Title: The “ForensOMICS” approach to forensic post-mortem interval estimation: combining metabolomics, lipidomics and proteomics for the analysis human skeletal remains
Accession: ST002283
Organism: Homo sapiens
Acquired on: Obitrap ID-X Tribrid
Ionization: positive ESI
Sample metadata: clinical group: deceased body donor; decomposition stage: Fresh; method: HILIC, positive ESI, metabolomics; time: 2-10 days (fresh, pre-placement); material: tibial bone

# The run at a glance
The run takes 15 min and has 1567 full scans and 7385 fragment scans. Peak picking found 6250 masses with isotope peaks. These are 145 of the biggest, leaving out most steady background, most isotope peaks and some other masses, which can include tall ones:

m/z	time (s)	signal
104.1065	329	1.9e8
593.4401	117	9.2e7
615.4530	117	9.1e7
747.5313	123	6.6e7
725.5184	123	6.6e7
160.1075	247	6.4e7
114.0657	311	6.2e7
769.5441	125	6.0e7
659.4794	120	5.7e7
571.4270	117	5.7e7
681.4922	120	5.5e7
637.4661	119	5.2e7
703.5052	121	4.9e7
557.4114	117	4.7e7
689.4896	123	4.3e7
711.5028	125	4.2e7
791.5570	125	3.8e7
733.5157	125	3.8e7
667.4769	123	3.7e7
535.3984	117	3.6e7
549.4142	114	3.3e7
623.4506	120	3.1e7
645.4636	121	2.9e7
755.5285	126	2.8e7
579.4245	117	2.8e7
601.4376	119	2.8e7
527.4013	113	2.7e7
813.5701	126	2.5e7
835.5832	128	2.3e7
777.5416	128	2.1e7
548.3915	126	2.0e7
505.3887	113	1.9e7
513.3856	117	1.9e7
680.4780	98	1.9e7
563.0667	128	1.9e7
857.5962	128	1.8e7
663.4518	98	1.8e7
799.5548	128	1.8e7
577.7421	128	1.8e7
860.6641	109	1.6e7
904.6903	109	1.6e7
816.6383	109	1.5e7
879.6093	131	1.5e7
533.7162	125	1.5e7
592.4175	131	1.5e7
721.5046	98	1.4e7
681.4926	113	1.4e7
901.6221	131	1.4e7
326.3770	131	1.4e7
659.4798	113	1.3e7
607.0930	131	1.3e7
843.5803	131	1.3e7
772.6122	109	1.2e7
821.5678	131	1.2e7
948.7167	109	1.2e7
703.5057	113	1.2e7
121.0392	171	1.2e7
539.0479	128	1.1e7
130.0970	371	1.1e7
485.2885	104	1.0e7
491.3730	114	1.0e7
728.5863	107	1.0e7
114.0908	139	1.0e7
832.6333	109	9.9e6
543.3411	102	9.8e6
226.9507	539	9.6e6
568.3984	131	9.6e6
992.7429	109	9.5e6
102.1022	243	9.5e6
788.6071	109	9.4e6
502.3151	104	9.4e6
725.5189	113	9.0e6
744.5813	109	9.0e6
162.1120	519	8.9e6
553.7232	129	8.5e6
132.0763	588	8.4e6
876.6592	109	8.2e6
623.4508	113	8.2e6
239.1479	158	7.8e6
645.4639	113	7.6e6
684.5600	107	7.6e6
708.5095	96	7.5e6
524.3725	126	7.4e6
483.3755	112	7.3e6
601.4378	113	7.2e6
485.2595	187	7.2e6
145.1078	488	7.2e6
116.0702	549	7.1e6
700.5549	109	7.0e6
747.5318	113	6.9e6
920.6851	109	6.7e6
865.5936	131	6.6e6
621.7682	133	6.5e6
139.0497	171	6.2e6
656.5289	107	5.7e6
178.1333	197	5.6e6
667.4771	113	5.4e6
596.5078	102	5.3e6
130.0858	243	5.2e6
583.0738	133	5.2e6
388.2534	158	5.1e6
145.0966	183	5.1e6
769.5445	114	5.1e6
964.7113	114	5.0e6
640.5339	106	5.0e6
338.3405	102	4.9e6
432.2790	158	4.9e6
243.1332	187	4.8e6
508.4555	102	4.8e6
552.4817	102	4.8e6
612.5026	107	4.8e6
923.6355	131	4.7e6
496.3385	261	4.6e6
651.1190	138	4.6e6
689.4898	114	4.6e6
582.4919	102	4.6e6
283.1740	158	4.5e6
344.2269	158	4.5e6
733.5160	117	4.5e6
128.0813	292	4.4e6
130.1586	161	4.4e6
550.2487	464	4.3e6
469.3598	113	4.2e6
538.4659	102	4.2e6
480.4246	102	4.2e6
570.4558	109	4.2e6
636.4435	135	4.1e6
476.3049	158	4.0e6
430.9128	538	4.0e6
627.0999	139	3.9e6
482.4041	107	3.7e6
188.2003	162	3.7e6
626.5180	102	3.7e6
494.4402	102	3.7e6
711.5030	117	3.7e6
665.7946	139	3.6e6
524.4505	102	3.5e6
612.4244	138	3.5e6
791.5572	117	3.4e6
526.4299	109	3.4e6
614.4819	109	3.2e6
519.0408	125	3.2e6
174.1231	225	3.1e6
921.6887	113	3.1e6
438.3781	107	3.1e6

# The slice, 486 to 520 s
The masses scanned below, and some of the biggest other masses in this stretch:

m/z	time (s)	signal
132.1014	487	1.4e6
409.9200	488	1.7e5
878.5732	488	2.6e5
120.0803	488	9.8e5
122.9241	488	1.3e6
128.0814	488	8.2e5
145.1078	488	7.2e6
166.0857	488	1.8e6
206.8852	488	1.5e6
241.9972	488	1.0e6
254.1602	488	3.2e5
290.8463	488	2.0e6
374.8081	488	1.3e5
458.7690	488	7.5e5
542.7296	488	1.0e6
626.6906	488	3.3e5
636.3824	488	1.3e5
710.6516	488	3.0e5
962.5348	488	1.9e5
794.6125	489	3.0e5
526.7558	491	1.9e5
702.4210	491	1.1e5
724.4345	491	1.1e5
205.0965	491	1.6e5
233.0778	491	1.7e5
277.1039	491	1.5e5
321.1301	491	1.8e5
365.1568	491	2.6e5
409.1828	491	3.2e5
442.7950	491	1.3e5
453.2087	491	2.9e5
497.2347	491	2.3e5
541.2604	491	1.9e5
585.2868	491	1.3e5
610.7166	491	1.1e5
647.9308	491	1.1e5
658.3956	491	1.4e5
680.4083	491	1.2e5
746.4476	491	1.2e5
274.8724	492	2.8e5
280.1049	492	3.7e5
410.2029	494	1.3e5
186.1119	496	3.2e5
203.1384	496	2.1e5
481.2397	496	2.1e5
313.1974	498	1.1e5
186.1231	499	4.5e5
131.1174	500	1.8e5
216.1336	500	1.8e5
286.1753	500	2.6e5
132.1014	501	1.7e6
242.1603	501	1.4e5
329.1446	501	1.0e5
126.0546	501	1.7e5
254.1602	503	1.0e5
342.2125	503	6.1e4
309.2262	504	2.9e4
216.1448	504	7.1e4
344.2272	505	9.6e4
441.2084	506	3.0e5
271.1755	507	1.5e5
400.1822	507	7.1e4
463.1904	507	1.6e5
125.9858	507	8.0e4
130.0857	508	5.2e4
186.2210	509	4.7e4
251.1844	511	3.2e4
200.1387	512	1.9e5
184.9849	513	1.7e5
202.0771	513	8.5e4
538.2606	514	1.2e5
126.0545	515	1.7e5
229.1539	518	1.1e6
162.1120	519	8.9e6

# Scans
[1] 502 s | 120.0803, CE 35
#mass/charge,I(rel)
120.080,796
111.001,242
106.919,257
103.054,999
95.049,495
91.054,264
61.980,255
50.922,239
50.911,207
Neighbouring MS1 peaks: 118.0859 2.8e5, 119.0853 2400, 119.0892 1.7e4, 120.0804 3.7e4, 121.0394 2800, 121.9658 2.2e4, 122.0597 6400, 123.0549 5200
Mass differences fit NH3 to 103.054. Composition C8H10N+; not identified further. This scan alone may not settle the call.

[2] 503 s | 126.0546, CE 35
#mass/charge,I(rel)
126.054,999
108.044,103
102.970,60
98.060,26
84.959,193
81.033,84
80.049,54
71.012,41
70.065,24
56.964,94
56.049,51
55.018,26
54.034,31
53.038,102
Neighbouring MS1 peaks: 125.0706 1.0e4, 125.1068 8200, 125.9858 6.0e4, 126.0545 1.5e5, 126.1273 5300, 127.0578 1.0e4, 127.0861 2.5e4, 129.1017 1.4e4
Mass differences fit H2O to 108.044, CO to 98.060, CH3NO to 81.033, CH2O2 to 80.049. Fragment formulas: 108.044 C6H6NO+, 81.033 C5H5O+, 80.049 C5H6N+, 71.012 C3H3O2+, 56.049 C3H6N+, 53.038 C4H5+. Likely formula C6H7NO2 ([M+H]+, ion C6H8NO2+).
Possible structures for C6H7NO2 [M+H]+ (probability): 7-methyl-4H-1,4-oxazepin-5-one, CC1=CC(=O)NC=CO1 9%; 2-methyl-4H-1,4-oxazepin-5-one, CC1=CNC(=O)C=CO1 6%; Cc1occc(=O)c1N (in silico) 4%; 2-methyl-1,4-oxazepin-6-ol, CC1=CN=CC(O)=CO1 3%; Cc1c(N)occc1=O (in silico) 3%; something else 75%

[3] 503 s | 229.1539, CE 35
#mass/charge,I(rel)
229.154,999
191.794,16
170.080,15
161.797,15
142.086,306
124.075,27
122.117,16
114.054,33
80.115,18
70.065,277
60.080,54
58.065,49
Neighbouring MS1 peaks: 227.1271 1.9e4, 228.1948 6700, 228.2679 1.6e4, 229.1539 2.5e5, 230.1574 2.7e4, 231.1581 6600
[M]+ of C11H21N2O3, probably Tmap, CC(C(=O)N1CCCC1C(=O)[O-])[N+](C)(C)C. Class: Carboxylic acids and derivatives.
Possible structures for C11H20N2O3 [M]+ (probability): Tmap, CC(C(=O)N1CCCC1C(=O)[O-])[N+](C)(C)C 70%; something else 30%

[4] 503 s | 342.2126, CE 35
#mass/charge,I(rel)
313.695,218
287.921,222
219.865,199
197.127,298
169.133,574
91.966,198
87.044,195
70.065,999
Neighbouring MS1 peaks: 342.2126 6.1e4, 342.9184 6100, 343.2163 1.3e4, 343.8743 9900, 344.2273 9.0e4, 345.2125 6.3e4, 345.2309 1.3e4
Likely formula C15H27N5O4 ([M+H]+, ion C15H28N5O4+). This scan alone may not settle the call.

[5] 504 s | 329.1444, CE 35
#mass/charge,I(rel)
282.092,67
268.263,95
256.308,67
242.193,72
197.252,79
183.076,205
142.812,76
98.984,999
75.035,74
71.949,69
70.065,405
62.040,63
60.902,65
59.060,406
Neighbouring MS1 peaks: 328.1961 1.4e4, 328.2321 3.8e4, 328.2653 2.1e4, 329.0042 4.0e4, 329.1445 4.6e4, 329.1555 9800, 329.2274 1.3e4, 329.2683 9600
Best ion formula, uncertain: C13H21N4O6+. Another ion of the same compound would help confirm this. The spectrum may be mixed.

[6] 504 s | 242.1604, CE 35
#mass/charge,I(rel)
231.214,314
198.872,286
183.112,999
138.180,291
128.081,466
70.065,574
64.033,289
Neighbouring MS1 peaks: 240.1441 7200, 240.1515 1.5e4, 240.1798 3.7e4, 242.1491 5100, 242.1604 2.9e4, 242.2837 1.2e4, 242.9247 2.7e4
Likely formula C10H19N5O2 ([M+H]+, ion C10H20N5O2+). This scan alone may not settle the call.
Possible structures for C10H19N5O2 [M+H]+ (probability): NC(=O)C1CCCN1C(=O)CCCN=C(N)N (in silico) 14%; NC(N)=NCCCC(=O)NC(=O)C1CCCN1 (in silico) 4%; something else 82%

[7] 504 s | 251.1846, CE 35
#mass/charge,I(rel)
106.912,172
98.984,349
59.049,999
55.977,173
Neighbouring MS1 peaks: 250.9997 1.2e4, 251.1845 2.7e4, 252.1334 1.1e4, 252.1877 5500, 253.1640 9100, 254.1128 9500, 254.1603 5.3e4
[M+H]+ of C12H26O5; best candidate, uncertain: Tetrapropylene glycol, CC(O)COC(C)COC(C)COC(C)CO. This scan alone may not settle the call.
Possible structures for C12H26O5 [M+H]+ (probability): Tetrapropylene glycol, CC(O)COC(C)COC(C)COC(C)CO 62%; CC(O)COC(C)COCC(C)OCC(C)O 5%; something else 33%

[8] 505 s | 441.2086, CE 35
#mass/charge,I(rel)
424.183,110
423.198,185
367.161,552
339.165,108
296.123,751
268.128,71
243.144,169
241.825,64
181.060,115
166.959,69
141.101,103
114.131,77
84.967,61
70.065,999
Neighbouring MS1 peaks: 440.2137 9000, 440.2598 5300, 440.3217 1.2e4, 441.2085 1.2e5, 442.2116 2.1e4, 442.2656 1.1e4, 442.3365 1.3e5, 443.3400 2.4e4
Mass differences fit H2O to 423.198. Best ion formula, uncertain: C18H29N6O7+. Another ion of the same compound would help confirm this.

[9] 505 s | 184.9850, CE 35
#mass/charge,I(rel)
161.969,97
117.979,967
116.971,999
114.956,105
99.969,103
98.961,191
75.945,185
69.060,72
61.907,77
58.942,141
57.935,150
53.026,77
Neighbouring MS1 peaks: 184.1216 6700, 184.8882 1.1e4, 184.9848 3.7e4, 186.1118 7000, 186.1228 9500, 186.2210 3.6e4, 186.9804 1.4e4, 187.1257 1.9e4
Reads as inorganic or metal-containing ion.

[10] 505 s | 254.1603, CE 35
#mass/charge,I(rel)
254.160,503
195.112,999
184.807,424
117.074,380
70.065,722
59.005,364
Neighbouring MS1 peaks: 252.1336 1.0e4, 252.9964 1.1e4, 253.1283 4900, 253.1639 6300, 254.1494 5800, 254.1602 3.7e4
Likely formula C11H19N5O2 ([M+H]+, ion C11H20N5O2+).
Possible structures for C11H19N5O2 [M+H]+ (probability): Verpacamide A, NC(N)=NCCCC1NC(=O)C2CCCN2C1=O 48%; something else 52%

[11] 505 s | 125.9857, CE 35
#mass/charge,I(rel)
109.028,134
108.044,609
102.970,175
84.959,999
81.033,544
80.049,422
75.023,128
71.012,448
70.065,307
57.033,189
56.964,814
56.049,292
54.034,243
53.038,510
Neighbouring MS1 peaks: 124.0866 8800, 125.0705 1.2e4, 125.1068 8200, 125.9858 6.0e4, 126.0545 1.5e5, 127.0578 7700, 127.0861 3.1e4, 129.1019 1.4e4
Formula: undetermined. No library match. The spectrum may be mixed.

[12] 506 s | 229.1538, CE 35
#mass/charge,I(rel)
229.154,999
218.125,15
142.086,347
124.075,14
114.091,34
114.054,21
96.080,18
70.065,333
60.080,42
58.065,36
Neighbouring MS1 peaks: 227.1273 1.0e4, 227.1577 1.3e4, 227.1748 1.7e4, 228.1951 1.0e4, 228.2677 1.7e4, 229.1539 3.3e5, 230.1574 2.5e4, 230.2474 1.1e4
Fragments: 142.086 C7H12NO2+, 70.065 C4H8N+, 60.080 C3H10N+. [M]+ of C11H21N2O3; best candidate, uncertain: Tmap, CC(C(=O)N1CCCC1C(=O)[O-])[N+](C)(C)C.
Possible structures for C11H20N2O3 [M]+ (probability): Tmap, CC(C(=O)N1CCCC1C(=O)[O-])[N+](C)(C)C 70%; something else 30%

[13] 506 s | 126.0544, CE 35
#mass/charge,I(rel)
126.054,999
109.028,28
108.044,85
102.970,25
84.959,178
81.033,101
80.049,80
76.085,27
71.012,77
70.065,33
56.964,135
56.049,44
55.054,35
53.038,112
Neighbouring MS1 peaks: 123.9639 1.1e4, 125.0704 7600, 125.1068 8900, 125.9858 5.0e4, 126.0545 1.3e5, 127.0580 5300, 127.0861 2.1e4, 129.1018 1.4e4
Mass differences fit NH3 to 109.028, H2O to 108.044, CH3NO to 81.033, CH2O2 to 80.049. Assigned product ions: 108.044 C6H6NO+, 81.033 C5H5O+, 53.038 C4H5+. Likely formula C6H7NO2 ([M+H]+, ion C6H8NO2+).
Possible structures for C6H7NO2 [M+H]+ (probability): 7-methyl-4H-1,4-oxazepin-5-one, CC1=CC(=O)NC=CO1 9%; 2-methyl-4H-1,4-oxazepin-5-one, CC1=CNC(=O)C=CO1 6%; Cc1occc(=O)c1N (in silico) 4%; 2-methyl-1,4-oxazepin-6-ol, CC1=CN=CC(O)=CO1 3%; Cc1c(N)occc1=O (in silico) 3%; something else 75%

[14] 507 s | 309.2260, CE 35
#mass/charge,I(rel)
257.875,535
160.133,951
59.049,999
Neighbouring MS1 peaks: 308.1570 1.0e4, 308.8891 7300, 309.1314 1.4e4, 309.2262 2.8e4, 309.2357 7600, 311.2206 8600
Best ion formula, uncertain: C15H33O6+. This scan alone may not settle the call. Some main peaks are unassigned, so the spectrum may be mixed. The spectrum may be mixed.

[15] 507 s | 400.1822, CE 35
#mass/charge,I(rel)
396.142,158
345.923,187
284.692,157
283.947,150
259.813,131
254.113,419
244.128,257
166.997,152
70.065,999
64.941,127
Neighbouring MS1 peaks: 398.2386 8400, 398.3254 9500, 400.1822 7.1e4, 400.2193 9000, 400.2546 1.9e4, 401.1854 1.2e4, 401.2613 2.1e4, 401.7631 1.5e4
Likely formula C16H25N5O7 ([M+H]+, ion C16H26N5O7+).

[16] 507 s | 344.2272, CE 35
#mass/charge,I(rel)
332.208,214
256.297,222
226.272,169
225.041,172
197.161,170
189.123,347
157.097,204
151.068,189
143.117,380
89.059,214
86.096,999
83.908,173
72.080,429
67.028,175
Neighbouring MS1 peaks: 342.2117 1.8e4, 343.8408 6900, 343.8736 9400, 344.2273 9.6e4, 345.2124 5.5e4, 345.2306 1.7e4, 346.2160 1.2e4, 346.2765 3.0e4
Formula: undetermined. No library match.

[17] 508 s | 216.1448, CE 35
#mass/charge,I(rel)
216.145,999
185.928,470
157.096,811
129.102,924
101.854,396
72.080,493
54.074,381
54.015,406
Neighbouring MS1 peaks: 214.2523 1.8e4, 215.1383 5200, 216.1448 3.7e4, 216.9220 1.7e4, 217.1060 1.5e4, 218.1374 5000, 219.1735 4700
Likely formula C8H17N5O2 ([M+H]+, ion C8H18N5O2+). Class: Carboxylic acids and derivatives. This scan alone may not settle the call.
Possible structures for C8H17N5O2 [M+H]+ (probability): N-[4-(diaminomethylideneamino)butyl]-2-formamidoacetamide, NC(N)=NCCCCNC(=O)CNC=O 12%; NCC(=O)NC(C=O)CCCN=C(N)N 3%; something else 85%

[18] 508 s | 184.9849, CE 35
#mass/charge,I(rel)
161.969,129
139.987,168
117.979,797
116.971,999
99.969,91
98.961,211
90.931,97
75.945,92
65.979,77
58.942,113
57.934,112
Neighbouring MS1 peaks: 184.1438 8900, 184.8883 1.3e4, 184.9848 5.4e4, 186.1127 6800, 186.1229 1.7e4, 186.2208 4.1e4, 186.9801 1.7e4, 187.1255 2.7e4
Reads as inorganic or metal-containing ion.

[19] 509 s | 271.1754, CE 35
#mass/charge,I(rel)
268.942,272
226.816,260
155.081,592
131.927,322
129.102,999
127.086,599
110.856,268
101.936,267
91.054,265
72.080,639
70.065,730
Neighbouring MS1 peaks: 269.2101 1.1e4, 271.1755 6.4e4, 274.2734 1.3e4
Likely formula C12H22N4O3 ([M+H]+, ion C12H23N4O3+).
Possible structures for C12H22N4O3 [M+H]+ (probability): CC(C)C(NC(=O)CNC(=O)C1CCCN1)C(N)=O (in silico) 9%; CC(C)C(NC(=O)C1CCCN1C(=O)CN)C(N)=O (in silico) 6%; something else 85%

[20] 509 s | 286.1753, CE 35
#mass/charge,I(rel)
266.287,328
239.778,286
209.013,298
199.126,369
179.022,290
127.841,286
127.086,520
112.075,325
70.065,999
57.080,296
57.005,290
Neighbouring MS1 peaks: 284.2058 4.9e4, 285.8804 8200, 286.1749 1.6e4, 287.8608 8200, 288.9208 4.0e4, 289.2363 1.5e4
Assigned ions: 127.086 C6H11N2O+, 112.075 C6H10NO+, 70.065 C4H8N+. Best ion formula, uncertain: C13H24N3O4+. Some main peaks are unassigned, so the spectrum may be mixed.

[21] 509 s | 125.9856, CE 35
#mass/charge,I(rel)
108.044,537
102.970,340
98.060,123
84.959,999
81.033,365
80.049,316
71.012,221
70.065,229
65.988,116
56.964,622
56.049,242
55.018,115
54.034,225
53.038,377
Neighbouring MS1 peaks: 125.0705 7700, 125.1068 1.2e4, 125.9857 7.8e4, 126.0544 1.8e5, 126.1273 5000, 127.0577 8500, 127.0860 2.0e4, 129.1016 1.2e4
Formula: undetermined. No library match. The spectrum may be mixed.

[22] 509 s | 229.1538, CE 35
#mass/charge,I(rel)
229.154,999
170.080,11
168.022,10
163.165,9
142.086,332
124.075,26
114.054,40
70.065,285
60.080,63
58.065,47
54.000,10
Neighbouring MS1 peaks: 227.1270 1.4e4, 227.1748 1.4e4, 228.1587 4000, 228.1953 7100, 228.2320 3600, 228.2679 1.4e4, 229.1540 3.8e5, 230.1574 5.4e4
Peaks explained: 142.086 C7H12NO2+, 70.065 C4H8N+, 60.080 C3H10N+. [M]+ of C11H21N2O3, probably Tmap, CC(C(=O)N1CCCC1C(=O)[O-])[N+](C)(C)C. Class: Carboxylic acids and derivatives.
Possible structures for C11H20N2O3 [M]+ (probability): Tmap, CC(C(=O)N1CCCC1C(=O)[O-])[N+](C)(C)C 71%; something else 29%

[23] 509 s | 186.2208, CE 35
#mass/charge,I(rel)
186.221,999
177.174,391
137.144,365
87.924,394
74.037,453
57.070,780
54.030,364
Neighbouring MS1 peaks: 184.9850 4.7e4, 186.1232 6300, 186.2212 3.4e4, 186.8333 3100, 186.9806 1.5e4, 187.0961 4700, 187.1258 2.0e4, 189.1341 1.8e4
Best ion formula, uncertain: C12H28N+. Some main peaks are unassigned, so the spectrum may be mixed.

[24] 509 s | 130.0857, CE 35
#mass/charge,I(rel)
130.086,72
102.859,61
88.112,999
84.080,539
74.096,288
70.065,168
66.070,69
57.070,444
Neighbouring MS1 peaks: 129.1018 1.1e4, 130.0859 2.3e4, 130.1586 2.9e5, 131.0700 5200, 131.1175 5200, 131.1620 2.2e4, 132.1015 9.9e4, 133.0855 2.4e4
Mass differences fit CH2O2 to 84.080. Fragments: 84.080 C5H10N+, 74.096 C4H12N+, 57.070 C4H9+. Composition C6H12NO2+; not identified further. The spectrum may be mixed.

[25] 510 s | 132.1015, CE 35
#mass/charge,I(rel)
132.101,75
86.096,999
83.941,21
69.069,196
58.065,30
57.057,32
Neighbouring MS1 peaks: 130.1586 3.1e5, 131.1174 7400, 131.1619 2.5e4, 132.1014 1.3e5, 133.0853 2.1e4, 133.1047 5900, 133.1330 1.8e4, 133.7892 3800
Mass differences fit CH2O2 to 86.096. Likely Isoleucine, CCC(C)C(N)C(=O)O or a close isomer (C6H13NO2, [M+H]+).

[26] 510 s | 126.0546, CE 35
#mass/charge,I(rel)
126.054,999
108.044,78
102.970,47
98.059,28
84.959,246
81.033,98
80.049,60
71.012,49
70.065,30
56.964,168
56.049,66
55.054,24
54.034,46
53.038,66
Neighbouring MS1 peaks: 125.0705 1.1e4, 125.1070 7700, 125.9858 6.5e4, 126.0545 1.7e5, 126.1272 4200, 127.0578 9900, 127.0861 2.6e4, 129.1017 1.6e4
Mass differences fit H2O to 108.044, CO to 98.059, CH3NO to 81.033, CH2O2 to 80.049. Likely formula C6H7NO2 ([M+H]+, ion C6H8NO2+).
Possible structures for C6H7NO2 [M+H]+ (probability): 7-methyl-4H-1,4-oxazepin-5-one, CC1=CC(=O)NC=CO1 9%; 2-methyl-4H-1,4-oxazepin-5-one, CC1=CNC(=O)C=CO1 6%; Cc1occc(=O)c1N (in silico) 4%; 2-methyl-1,4-oxazepin-6-ol, CC1=CN=CC(O)=CO1 3%; Cc1c(N)occc1=O (in silico) 3%; something else 75%

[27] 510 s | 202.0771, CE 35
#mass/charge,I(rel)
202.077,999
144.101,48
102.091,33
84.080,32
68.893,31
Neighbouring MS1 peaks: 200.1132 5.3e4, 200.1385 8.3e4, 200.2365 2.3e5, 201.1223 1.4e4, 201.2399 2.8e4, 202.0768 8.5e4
Best ion formula, uncertain: C2H12N5O6+. Possibly formed in the source.

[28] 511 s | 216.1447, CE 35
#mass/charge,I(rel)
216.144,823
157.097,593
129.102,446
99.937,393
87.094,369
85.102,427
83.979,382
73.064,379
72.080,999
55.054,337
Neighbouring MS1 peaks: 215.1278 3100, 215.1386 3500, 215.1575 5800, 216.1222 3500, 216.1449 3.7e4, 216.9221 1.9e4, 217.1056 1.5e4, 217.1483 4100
Likely formula C8H17N5O2 ([M+H]+, ion C8H18N5O2+). This scan alone may not settle the call.

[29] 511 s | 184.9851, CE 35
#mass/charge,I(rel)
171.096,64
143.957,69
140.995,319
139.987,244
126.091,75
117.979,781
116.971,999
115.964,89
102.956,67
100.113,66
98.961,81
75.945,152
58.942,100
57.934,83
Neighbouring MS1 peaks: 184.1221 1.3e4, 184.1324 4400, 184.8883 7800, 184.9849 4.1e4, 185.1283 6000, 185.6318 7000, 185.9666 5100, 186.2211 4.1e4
Reads as inorganic or metal-containing ion.

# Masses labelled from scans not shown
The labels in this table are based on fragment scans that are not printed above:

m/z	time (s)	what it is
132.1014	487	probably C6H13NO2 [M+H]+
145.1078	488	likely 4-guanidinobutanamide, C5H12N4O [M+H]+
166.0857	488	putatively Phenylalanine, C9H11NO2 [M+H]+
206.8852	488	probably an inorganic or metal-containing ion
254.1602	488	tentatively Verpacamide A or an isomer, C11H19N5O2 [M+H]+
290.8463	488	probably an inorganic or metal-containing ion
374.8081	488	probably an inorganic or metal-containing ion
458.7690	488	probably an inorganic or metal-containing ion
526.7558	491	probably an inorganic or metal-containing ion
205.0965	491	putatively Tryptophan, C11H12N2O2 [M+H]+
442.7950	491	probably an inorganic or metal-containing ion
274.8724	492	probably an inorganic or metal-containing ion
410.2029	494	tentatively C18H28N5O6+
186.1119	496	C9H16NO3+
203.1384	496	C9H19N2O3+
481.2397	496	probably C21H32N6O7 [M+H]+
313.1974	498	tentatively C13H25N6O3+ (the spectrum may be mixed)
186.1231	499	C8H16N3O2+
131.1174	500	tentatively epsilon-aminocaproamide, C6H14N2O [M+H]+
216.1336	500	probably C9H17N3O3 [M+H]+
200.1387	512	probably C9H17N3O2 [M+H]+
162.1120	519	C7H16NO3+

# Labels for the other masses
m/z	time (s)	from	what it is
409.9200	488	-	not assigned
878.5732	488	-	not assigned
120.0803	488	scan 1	probably C8H10N+
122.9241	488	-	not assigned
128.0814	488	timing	probably [M+H-NH3]+ of the molecule that gives 145.1078 (likely 4-guanidinobutanamide)
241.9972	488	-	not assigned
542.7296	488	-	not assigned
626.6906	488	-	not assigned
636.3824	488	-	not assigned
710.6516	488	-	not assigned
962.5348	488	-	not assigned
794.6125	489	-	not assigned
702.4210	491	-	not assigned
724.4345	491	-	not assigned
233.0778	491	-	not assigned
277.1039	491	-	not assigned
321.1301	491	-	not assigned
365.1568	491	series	probably a PEG-type polymer or detergent, in a series 44.026 Da apart in neutral mass
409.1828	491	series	probably a PEG-type polymer or detergent, in a series 44.026 Da apart in neutral mass
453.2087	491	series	probably a PEG-type polymer or detergent, in a series 44.026 Da apart in neutral mass
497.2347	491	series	probably a PEG-type polymer or detergent, in a series 44.026 Da apart in neutral mass
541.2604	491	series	probably a PEG-type polymer or detergent, in a series 44.026 Da apart in neutral mass
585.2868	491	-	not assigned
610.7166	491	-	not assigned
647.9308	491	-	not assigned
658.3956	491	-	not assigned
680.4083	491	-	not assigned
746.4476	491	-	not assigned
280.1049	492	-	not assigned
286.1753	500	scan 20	tentatively C13H24N3O4+ (the spectrum may be mixed)
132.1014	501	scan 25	likely Isoleucine or an isomer, C6H13NO2 [M+H]+
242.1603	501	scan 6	probably C10H19N5O2 [M+H]+
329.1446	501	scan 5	tentatively C13H21N4O6+ (the spectrum may be mixed)
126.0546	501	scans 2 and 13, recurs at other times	probably C6H7NO2 [M+H]+ (perhaps background, or a peak's tail)
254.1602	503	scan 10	probably C11H19N5O2 [M+H]+
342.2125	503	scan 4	probably C15H27N5O4 [M+H]+
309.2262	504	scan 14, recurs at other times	tentatively C15H33O6+ (the spectrum may be mixed) (perhaps background, or a peak's tail)
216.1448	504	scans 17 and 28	probably C8H17N5O2 [M+H]+
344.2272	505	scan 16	not assigned
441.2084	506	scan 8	tentatively C18H29N6O7+
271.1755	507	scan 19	probably C12H22N4O3 [M+H]+
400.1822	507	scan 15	probably C16H25N5O7 [M+H]+
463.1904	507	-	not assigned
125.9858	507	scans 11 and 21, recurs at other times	not assigned (perhaps background, or a peak's tail)
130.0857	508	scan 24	C6H12NO2+ (the spectrum may be mixed)
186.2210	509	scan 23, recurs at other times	tentatively C12H28N+ (the spectrum may be mixed) (perhaps background, or a peak's tail)
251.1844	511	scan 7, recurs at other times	tentatively Tetrapropylene glycol, C12H26O5 [M+H]+, usually a lab contaminant (perhaps background, or a peak's tail)
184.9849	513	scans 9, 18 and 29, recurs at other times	probably an inorganic or metal-containing ion (perhaps background, or a peak's tail)
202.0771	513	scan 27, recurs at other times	tentatively C2H12N5O6+ (perhaps background, or a peak's tail)
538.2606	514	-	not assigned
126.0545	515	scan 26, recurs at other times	probably C6H7NO2 [M+H]+ (perhaps background, or a peak's tail)
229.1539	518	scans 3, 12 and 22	likely Tmap, C11H21N2O3 [M]+

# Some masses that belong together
- At 488 s, 2 masses probably come from one molecule, likely 4-guanidinobutanamide (C5H12N4O): 145.1078 [M+H]+ and 128.0814 [M+H-NH3]+.